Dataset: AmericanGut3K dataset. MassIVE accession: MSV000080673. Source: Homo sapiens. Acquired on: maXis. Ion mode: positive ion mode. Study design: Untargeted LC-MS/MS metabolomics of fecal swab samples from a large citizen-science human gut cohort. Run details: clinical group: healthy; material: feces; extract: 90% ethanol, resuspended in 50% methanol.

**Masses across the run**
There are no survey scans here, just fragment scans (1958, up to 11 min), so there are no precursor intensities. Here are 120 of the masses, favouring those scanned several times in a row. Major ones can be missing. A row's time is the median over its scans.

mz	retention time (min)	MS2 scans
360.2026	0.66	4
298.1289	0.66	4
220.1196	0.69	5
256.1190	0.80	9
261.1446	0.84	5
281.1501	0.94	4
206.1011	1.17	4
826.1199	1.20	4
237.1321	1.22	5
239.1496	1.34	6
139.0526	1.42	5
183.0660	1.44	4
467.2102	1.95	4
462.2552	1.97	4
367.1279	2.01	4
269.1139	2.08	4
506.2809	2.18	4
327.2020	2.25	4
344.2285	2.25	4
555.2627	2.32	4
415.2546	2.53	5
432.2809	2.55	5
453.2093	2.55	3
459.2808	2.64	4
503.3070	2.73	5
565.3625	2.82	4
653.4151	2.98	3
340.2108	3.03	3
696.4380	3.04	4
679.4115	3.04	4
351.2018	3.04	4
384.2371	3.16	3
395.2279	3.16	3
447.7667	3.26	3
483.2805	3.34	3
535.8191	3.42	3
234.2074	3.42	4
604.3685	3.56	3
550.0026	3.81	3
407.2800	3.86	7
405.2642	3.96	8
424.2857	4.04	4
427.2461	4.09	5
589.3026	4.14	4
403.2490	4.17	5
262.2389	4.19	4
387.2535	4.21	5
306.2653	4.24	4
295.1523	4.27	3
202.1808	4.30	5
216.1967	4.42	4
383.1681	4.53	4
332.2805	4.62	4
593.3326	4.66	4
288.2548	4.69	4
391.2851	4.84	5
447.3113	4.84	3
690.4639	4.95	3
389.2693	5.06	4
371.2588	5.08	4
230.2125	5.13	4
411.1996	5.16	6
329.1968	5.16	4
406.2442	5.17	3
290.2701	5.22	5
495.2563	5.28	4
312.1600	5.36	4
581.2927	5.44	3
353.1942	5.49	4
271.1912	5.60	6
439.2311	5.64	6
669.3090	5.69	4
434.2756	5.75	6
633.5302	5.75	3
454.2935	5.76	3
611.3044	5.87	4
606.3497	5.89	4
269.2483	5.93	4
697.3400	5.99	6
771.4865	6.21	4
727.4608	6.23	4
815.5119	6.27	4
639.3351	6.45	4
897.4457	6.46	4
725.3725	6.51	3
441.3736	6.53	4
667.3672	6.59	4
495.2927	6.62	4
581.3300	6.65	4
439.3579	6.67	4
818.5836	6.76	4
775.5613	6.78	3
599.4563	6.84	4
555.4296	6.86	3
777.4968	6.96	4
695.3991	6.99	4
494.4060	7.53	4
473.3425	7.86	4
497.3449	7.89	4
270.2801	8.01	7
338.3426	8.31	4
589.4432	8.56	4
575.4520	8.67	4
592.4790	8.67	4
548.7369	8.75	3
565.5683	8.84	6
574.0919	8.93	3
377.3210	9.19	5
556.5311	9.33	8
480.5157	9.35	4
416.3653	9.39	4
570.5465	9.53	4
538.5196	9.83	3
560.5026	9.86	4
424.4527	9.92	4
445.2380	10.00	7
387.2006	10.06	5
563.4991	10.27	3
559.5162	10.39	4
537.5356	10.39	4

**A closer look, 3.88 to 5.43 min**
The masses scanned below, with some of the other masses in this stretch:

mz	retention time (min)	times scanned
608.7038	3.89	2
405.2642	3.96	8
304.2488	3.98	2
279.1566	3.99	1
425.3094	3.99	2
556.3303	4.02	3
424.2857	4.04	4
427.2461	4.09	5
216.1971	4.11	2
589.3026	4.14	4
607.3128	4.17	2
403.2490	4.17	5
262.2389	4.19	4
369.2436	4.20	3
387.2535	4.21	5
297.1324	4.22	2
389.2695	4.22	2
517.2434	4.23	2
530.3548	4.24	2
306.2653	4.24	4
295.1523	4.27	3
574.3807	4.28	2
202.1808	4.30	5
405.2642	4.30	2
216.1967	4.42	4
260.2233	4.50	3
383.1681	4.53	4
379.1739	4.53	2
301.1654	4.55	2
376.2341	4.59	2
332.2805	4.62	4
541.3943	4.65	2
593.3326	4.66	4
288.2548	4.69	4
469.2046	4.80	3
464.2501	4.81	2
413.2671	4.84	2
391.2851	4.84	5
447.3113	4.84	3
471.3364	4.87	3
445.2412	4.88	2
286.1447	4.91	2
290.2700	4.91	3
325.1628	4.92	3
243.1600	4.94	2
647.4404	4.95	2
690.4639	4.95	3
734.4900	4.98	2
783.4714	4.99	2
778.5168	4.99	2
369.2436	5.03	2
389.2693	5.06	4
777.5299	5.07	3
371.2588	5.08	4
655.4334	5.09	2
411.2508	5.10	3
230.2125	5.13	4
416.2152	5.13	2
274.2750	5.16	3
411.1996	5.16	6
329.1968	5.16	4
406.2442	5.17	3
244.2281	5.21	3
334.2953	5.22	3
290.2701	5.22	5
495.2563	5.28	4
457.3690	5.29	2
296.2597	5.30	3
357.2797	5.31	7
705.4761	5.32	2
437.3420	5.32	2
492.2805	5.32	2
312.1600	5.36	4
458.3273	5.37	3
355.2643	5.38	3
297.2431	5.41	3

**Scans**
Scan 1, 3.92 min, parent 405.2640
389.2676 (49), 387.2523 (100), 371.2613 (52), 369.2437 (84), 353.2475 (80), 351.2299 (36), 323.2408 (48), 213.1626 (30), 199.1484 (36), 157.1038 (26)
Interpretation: Ion C24H37O5+, likely [M+H]+ of C24H36O5; structure open.

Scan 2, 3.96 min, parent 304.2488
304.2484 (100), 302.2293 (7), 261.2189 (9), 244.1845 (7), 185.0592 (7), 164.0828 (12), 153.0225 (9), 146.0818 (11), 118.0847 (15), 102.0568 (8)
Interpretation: Ion formula probably C16H34NO4+. A better scan would help confirm this.

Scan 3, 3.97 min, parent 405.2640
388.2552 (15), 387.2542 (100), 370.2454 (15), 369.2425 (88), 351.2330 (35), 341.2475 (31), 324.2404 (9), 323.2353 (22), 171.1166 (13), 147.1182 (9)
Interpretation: Ion C24H37O5+, likely [M+H]+ of C24H36O5; structure open. Estimated probability 0.94. Likely class: Steroids and steroid derivatives.
Peaks:
  147.1182 C11H15+
  171.1166 C13H15+
  341.2475 C23H33O2+
  351.2330 C24H31O2+
  369.2425 C24H33O3+
  387.2542 C24H35O4+
Candidates for C24H36O5 [M+H]+, with the chance of each:
  0.19 7beta-hydroxy-3,12-dioxo-5beta-cholan-24-oate, CC(CCC(=O)O)C1CCC2C3C(O)CC4CC(=O)CCC4(C)C3CC(=O)C12C
  0.05 3alpha-Hydroxy-1,7-dioxo-5beta-cholan-24-oic Acid, CC(CCC(=O)O)C1CCC2C3C(=O)CC4CC(O)CC(=O)C4(C)C3CCC12C
  0.05 6,7-diketolithocholic acid, CC(CCC(=O)O)C1CCC2C3C(=O)C(=O)C4CC(O)CCC4(C)C3CCC12C
  0.03 2beta,3beta-Dihydroxy-6-oxo-5alpha-chol-7-en-24-oic acid, CC(CCC(=O)O)C1CCC2C3=CC(=O)C4CC(O)C(O)CC4(C)C3CCC21C
  0.68 other

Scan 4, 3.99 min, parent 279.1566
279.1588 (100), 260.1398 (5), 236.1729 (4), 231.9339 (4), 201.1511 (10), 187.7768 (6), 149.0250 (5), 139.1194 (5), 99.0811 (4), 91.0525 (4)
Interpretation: Ion formula probably C14H24NaO4+. This ion alone may not settle the call.

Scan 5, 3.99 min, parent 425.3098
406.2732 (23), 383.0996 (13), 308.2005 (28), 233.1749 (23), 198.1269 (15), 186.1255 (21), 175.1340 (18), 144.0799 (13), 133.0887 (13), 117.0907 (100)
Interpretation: Likely PPG (7), CC(O)COC(C)COC(C)COC(C)COC(C)COC(C)COC(C)CO (C21H44O8, [M+H]+).

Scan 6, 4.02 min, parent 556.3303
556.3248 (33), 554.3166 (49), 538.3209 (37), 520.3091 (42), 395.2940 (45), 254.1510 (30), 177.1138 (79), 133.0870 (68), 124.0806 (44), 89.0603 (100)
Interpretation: Ion formula probably C32H46NO7+. A better scan would help confirm this. Estimated probability 0.80.
Peaks:
  254.1510 C14H22O4+•
  395.2940 C27H39O2+
  520.3091 C32H42NO5+
  538.3209 C32H44NO6+
  556.3248 precursor

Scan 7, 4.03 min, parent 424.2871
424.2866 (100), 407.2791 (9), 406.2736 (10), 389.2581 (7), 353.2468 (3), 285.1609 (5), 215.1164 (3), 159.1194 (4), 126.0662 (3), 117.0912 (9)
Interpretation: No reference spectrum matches. No confident formula. Low-mass fragments fit 126.0662 C5H8N3O+.

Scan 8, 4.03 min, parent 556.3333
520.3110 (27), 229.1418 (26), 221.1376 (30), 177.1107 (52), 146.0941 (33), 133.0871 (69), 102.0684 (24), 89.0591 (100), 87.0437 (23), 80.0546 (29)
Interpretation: Ion formula probably C29H50NO7S+. A better scan would help confirm this. Estimated probability 0.53.
Peaks:
  87.0437 C4H7O2+
  520.3110 C29H46NO5S+

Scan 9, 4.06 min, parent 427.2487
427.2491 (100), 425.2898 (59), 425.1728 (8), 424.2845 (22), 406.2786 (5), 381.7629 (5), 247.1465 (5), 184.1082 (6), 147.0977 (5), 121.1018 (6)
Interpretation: Ion formula probably C26H35O5+. A better scan would help confirm this.

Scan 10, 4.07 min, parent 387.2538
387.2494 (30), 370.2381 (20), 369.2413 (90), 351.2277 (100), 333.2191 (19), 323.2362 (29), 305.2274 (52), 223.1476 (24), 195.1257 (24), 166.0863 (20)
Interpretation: The ion is C24H35O4+. Possibly formed in the source.

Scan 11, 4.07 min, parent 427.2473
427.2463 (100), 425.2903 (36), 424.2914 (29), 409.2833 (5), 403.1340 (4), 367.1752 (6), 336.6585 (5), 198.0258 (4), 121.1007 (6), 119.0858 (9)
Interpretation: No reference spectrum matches. No confident formula. Low-mass fragments fit 121.1007 C9H13+, 119.0858 C9H11+.

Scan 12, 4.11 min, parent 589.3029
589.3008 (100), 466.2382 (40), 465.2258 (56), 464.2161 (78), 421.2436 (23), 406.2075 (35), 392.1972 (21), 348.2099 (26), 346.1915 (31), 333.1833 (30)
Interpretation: Ion C33H41N4O6+, likely [M+H]+ of C33H40N4O6; structure open. Estimated probability 0.70. Likely class: Tetrapyrroles and derivatives. A better scan would help confirm this.
Peaks:
  333.1833 C18H25N2O4+
  346.1915 C22H24N3O+
  392.1972 C23H26N3O3+
  406.2075 C28H26N2O+•
  421.2436 C21H33N4O5+
  465.2258 C28H33O6+
  466.2382 C31H32NO3+
  589.3008 precursor

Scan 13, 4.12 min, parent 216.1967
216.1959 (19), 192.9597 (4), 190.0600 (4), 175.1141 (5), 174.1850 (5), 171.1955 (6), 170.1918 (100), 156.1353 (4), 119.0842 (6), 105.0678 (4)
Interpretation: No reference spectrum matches. Formula candidates: C12H26NO2+, score 0.76. The first would be C12H25NO2 as [M+H]+. Under C12H26NO2+: fragments: 174.1850 C10H24NO+, 170.1918 C11H24N+. Losses from the precursor: CH2O2 to 170.1918.

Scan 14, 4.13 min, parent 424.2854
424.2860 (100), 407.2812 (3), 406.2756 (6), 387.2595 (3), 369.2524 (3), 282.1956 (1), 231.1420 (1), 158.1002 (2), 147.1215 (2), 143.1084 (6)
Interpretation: Ion formula probably C27H38NO3+.

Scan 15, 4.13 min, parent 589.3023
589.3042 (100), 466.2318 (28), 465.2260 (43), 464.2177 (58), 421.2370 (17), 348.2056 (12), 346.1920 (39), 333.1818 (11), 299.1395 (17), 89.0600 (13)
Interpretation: Ion formula probably C33H41N4O6+. Estimated probability 0.61. Likely class: Tetrapyrroles and derivatives.
Peaks:
  299.1395 C17H19N2O3+
  333.1818 C18H25N2O4+
  346.1920 C22H24N3O+
  348.2056 C19H28N2O4+•
  464.2177 C26H30N3O5+
  465.2260 C28H33O6+
  589.3042 precursor
Candidates for C33H40N4O6 [M+H]+, with the chance of each:
  0.14 C=CC1=C(C)C(CC2=NC(=Cc3[nH]c(CC4NC(=O)C(C)=C4CC)c(C)c3CCC(=O)O)C(CCC(=O)O)=C2C)NC1=O
  0.10 CCC1=C(C)C(=Cc2[nH]c(Cc3[nH]c(C=C4NC(=O)C(C)=C4CC)c(C)c3CCC(=O)O)c(CCC(=O)O)c2C)NC1=O
  0.06 CCC1=C(C)C(C=c2[nH]c(=Cc3[nH]c(CC4NC(=O)C(C)=C4CC)c(C)c3CCC(=O)O)c(CCC(=O)O)c2C)=NC1=O
  0.04 CCC1=C(C)C(=O)N=C1C=c1[nH]c(=Cc2[nH]c(CC3NC(=O)C(CC)=C3C)c(C)c2CCC(=O)O)c(CCC(=O)O)c1C
  0.66 other

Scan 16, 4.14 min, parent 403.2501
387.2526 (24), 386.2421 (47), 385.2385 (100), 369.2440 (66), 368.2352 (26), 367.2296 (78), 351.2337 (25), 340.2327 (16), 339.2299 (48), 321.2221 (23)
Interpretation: Ion C24H35O5+, likely [M+H]+ of C24H34O5; structure open.

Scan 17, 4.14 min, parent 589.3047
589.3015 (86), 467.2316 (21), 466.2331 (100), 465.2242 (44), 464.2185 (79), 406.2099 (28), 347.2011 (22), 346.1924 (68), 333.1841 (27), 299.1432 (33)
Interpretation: Ion formula probably C33H41N4O6+. Estimated probability 0.83. Likely class: Tetrapyrroles and derivatives. A better scan would help confirm this.
Peaks:
  299.1432 C22H19O+
  346.1924 C22H24N3O+
  347.2011 C24H27O2+
  406.2099 C21H30N2O6+•
  464.2185 C26H30N3O5+
  466.2331 C26H32N3O5+
  589.3015 precursor

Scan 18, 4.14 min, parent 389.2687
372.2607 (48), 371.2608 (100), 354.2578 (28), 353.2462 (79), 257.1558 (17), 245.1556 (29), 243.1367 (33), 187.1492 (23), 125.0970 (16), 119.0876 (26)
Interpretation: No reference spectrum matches. No confident formula. Low-mass fragments fit 125.0970 C8H13O+.

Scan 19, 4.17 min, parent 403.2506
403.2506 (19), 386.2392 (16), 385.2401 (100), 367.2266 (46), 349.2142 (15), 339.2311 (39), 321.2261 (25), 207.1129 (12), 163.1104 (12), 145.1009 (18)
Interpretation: Ion formula probably C24H35O5+. Estimated probability 0.86.
Peaks:
  145.1009 C11H13+
  339.2311 C23H31O2+
  367.2266 C24H31O3+
  385.2401 C24H33O4+
  403.2506 precursor
Candidates for C24H34O5 [M+H]+, with the chance of each:
  0.07 Dehydrocholic acid, CC(CCC(=O)O)C1CCC2C3C(=O)CC4CC(=O)CCC4(C)C3CC(=O)C12C
  0.06 CC(CCC(=O)O)C1CCC2C3CCC4=C(O)C(=O)CCC4(C)C3CC(=O)C12C
  0.06 CC(CCC(=O)O)C1CCC2C3CC(=O)C4CC(=O)CCC4(C)C3CC(=O)C12C
  0.81 other

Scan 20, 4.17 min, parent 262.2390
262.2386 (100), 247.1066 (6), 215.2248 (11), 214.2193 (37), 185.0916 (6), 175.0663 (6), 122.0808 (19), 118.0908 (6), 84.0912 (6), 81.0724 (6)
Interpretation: Ion formula probably C14H32NO3+. A better scan would help confirm this.

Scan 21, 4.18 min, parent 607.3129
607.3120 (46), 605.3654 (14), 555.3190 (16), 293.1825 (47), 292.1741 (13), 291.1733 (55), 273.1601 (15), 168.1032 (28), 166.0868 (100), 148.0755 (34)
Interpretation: Ion C33H43N4O7+, likely [M+H]+ of C33H42N4O7; structure open. A better scan would help confirm this. Estimated probability 0.88.
Peaks:
  148.0755 C9H10NO+
  166.0868 C9H12NO2+
  168.1032 C9H14NO2+
  273.1601 C16H21N2O2+
  291.1733 C19H21N3+•
  293.1825 C11H25N4O5+
  607.3120 precursor

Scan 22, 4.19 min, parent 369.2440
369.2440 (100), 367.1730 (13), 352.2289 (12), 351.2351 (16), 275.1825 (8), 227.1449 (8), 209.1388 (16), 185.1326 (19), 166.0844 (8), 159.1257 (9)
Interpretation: The ion is C24H33O3+. A better scan would help confirm this.

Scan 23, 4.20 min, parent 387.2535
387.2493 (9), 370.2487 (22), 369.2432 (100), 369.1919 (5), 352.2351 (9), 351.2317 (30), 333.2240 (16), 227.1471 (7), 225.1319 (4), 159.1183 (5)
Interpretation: The ion is C24H35O4+. A better scan would help confirm this. Estimated probability 0.98.
Peaks:
  159.1183 C12H15+
  333.2240 C24H29O+
  351.2317 C24H31O2+
  369.2432 C24H33O3+
Candidates, with the chance of each:
  0.04 3alpha-Hydroxy-12-oxo-5beta-chola-7,9(11)-dien-24-oic Acid, CC(CCC(=O)O)C1CCC2C3=CCC4CC(O)CCC4(C)C3=CC(=O)C21C as [M+H]+
  0.04 3,12-Dioxo-5beta-chol-14-en-24-oic Acid, CC(CCC(=O)O)C1CC=C2C3CCC4CC(=O)CCC4(C)C3CC(=O)C21C as [M+H]+
  0.04 3a-7,12-diketo-cholanic-acid, CC(CCC(=O)O)C1CCC2C3C(=O)CC4CC(O)CCC4(C)C3CC(=O)C12C as [M+H-H2O]+
  0.88 other

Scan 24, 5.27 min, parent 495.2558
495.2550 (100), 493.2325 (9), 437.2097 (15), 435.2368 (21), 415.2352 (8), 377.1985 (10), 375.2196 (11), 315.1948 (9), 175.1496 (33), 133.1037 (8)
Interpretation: Ion formula probably C24H40NaO9+. A better scan would help confirm this. Estimated probability 0.77.
Peaks:
  175.1496 C13H19+
  315.1948 C18H28NaO3+
  375.2196 C22H31O5+
  377.1985 C21H29O6+
  415.2352 C21H35O8+
  435.2368 C22H36NaO7+
  495.2550 precursor

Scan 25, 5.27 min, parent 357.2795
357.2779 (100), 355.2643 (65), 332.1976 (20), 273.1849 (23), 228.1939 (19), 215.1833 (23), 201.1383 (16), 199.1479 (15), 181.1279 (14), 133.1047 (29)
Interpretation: Ion formula probably C24H37O2+.

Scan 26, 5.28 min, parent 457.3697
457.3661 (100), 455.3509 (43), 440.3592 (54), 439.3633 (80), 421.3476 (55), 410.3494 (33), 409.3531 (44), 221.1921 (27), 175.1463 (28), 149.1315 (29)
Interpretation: Ion formula probably C30H49O3+.

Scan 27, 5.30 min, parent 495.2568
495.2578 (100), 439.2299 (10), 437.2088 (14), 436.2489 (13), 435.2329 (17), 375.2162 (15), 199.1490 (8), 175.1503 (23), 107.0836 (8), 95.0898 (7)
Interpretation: Ion formula probably C24H40NaO9+. A better scan would help confirm this.

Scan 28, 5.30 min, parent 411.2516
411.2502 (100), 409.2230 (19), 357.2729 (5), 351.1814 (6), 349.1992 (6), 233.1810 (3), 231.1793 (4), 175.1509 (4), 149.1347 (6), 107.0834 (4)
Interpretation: Ion formula probably C24H36NaO4+. A better scan would help confirm this.

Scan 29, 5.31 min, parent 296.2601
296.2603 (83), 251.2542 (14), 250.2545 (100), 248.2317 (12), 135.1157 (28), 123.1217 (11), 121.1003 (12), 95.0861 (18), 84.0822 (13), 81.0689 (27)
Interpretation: Ion formula probably C18H34NO2+.

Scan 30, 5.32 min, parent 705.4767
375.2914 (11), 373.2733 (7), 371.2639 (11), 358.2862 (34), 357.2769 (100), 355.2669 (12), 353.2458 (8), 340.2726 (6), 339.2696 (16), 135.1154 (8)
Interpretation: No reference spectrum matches. No confident formula.

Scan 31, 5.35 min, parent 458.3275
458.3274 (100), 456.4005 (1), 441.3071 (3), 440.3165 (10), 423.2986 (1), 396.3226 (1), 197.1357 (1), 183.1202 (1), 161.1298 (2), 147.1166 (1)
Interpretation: The ion is C28H44NO4+.

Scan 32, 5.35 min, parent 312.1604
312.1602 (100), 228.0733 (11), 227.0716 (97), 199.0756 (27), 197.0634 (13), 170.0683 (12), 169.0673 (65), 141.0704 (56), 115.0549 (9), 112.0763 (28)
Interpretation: [M+H]+ of C19H21NO3; best candidate, uncertain: Piperettine, O=C(C=CC=CC=Cc1ccc2c(c1)OCO2)N1CCCCC1. A better scan would help confirm this. Estimated probability 0.66.
Peaks:
  112.0763 C6H10NO+
  115.0549 C9H7+
  141.0704 C11H9+
  199.0756 C13H11O2+
  227.0716 C14H11O3+
  312.1602 precursor
Candidates for C19H21NO3 [M+H]+, with the chance of each:
  0.66 Piperettine, O=C(C=CC=CC=Cc1ccc2c(c1)OCO2)N1CCCCC1
  0.34 other

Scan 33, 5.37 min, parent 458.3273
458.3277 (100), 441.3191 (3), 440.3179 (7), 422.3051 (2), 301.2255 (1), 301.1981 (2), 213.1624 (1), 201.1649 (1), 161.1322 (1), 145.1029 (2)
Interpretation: Ion C28H44NO4+, likely [M+H]+ of C28H43NO4; structure open. Estimated probability 0.72.
Peaks:
  161.1322 C12H17+
  201.1649 C15H21+
  422.3051 C28H40NO2+
  440.3179 C28H42NO3+
  458.3277 precursor

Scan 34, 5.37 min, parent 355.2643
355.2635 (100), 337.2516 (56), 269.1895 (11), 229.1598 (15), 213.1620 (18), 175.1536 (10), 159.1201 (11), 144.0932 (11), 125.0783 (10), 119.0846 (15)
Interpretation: Ion formula probably C24H35O2+.

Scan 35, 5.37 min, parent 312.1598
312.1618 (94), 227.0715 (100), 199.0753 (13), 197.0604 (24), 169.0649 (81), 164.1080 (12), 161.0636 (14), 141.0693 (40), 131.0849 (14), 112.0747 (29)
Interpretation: [M+H]+ of C19H21NO3; best candidate, uncertain: Piperettine, O=C(C=CC=CC=Cc1ccc2c(c1)OCO2)N1CCCCC1. A better scan would help confirm this. Estimated probability 0.66.
Peaks:
  164.1080 C10H14NO+
  169.0649 C12H9O+
  197.0604 C13H9O2+
  199.0753 C13H11O2+
  227.0715 C14H11O3+
  312.1618 precursor
Candidates for C19H21NO3 [M+H]+, with the chance of each:
  0.66 Piperettine, O=C(C=CC=CC=Cc1ccc2c(c1)OCO2)N1CCCCC1
  0.34 other

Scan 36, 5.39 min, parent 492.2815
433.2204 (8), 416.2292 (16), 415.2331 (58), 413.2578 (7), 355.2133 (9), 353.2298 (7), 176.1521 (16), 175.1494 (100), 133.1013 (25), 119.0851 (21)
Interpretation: Ion C23H42NO10+, likely [M+NH4]+ of C23H38O10; structure open. Estimated probability 0.80. Likely class: Carboxylic acids and derivatives.
Peaks:
  119.0851 C9H11+
  133.1013 C10H13+
  175.1494 C13H19+
  355.2133 C19H31O6+
  415.2331 C21H35O8+
  416.2292 C20H34NO8+
Candidates for C23H38O10 [M+NH4]+, with the chance of each:
  0.09 (4,6,7,9-tetraacetyloxy-5-propyldecan-2-yl) acetate, CCCC(C(CC(C)OC(C)=O)OC(C)=O)C(OC(C)=O)C(CC(C)OC(C)=O)OC(C)=O
  0.05 CCCC(CC(CC(CC(CC(C)OC(C)=O)OC(C)=O)OC(C)=O)OC(C)=O)OC(C)=O (in silico)
  0.86 other

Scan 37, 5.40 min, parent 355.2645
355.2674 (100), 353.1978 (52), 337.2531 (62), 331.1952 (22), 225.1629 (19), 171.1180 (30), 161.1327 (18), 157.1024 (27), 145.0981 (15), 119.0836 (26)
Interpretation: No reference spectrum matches. No confident formula. Losses from the precursor: H2O to 337.2531. Low-mass fragments fit 171.1180 C13H15+, 161.1327 C12H17+, 157.1024 C12H13+.

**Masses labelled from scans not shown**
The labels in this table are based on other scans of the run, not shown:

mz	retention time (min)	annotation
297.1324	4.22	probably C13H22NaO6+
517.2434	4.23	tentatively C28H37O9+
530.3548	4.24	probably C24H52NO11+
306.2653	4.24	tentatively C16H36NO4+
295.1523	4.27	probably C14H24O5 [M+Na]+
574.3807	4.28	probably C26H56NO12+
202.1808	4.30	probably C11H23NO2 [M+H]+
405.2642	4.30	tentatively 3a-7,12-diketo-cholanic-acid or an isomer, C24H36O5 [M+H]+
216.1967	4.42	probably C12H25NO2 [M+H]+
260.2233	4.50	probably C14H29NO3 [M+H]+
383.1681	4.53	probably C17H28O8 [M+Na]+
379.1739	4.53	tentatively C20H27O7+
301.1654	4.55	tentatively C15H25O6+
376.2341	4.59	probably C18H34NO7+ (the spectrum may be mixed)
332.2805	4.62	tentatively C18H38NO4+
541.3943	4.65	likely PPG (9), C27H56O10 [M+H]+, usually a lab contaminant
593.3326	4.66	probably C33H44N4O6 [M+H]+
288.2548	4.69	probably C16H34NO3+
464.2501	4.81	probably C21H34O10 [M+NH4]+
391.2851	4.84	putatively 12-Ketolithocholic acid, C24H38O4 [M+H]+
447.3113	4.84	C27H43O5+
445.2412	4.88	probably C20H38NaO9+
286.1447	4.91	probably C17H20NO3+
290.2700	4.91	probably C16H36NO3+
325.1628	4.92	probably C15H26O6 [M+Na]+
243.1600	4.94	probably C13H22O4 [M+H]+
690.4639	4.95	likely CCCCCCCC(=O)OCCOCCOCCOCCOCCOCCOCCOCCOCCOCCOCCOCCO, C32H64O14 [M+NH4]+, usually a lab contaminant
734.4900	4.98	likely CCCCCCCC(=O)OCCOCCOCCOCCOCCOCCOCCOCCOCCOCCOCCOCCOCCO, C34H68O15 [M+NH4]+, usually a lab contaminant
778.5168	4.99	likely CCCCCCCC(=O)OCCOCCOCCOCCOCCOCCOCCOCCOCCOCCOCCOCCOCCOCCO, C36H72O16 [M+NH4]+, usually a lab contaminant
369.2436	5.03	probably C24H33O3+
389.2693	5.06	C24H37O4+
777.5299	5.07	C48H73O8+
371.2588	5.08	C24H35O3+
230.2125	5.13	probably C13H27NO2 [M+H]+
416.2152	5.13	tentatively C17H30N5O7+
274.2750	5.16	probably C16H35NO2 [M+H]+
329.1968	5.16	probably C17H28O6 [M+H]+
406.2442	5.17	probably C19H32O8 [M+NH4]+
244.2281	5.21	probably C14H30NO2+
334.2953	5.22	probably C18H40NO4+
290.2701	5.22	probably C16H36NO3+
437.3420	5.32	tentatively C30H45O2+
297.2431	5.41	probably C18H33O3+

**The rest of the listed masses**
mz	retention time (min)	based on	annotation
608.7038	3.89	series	probably a PEG-type polymer or detergent, in a series with steps of C2H4O
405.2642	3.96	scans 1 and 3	probably C24H36O5 [M+H]+
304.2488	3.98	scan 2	tentatively C16H34NO4+
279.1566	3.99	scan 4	tentatively C14H24NaO4+
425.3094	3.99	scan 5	likely PPG (7), C21H44O8 [M+H]+, usually a lab contaminant
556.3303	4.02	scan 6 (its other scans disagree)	tentatively C32H46NO7+
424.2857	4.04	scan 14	tentatively C27H38NO3+
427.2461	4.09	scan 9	tentatively C26H35O5+
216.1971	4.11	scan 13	unknown
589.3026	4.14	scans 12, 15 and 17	probably C33H40N4O6 [M+H]+
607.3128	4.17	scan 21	probably C33H42N4O7 [M+H]+
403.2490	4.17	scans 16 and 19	probably C24H34O5 [M+H]+
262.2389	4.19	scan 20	tentatively C14H32NO3+
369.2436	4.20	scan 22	probably C24H33O3+
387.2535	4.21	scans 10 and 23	probably C24H35O4+
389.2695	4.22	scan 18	unknown
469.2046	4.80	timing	probably [M+Na]+ of the molecule that gives 464.2501 (C21H34O10)
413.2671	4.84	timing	probably [M+Na]+ of the molecule that gives 391.2851 (putatively 12-Ketolithocholic acid)
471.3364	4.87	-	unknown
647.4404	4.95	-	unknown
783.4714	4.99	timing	probably [M+Na]+ of the molecule that gives 778.5168 (C36H72O16), usually a lab contaminant
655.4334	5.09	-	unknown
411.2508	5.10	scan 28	tentatively C24H36NaO4+
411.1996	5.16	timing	probably [M+Na]+ of the molecule that gives 406.2442 (C19H32O8)
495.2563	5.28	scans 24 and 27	tentatively C24H40NaO9+
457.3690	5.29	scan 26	tentatively C30H49O3+
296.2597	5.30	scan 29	tentatively C18H34NO2+
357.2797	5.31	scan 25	tentatively C24H37O2+
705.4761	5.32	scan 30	unknown
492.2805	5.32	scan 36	probably C23H38O10 [M+NH4]+
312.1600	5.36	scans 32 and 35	tentatively Piperettine, C19H21NO3 [M+H]+
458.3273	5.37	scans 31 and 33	probably C28H43NO4 [M+H]+
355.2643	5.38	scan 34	tentatively C24H35O2+

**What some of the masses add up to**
- At 4.81 min, 2 masses probably come from one molecule, C21H34O10: 464.2501 [M+NH4]+ and 469.2046 [M+Na]+.
- At 4.84 min, 2 masses probably come from one molecule, putatively 12-Ketolithocholic acid (C24H38O4): 391.2851 [M+H]+ and 413.2671 [M+Na]+.
- At 4.99 min, 2 masses probably come from one molecule, likely CCCCCCCC(=O)OCCOCCOCCOCCOCCOCCOCCOCCOCCOCCOCCOCCOCCOCCO (C36H72O16), usually a lab contaminant: 778.5168 [M+NH4]+ and 783.4714 [M+Na]+.
- At 5.17 min, 2 masses probably come from one molecule, C19H32O8: 406.2442 [M+NH4]+ and 411.1996 [M+Na]+.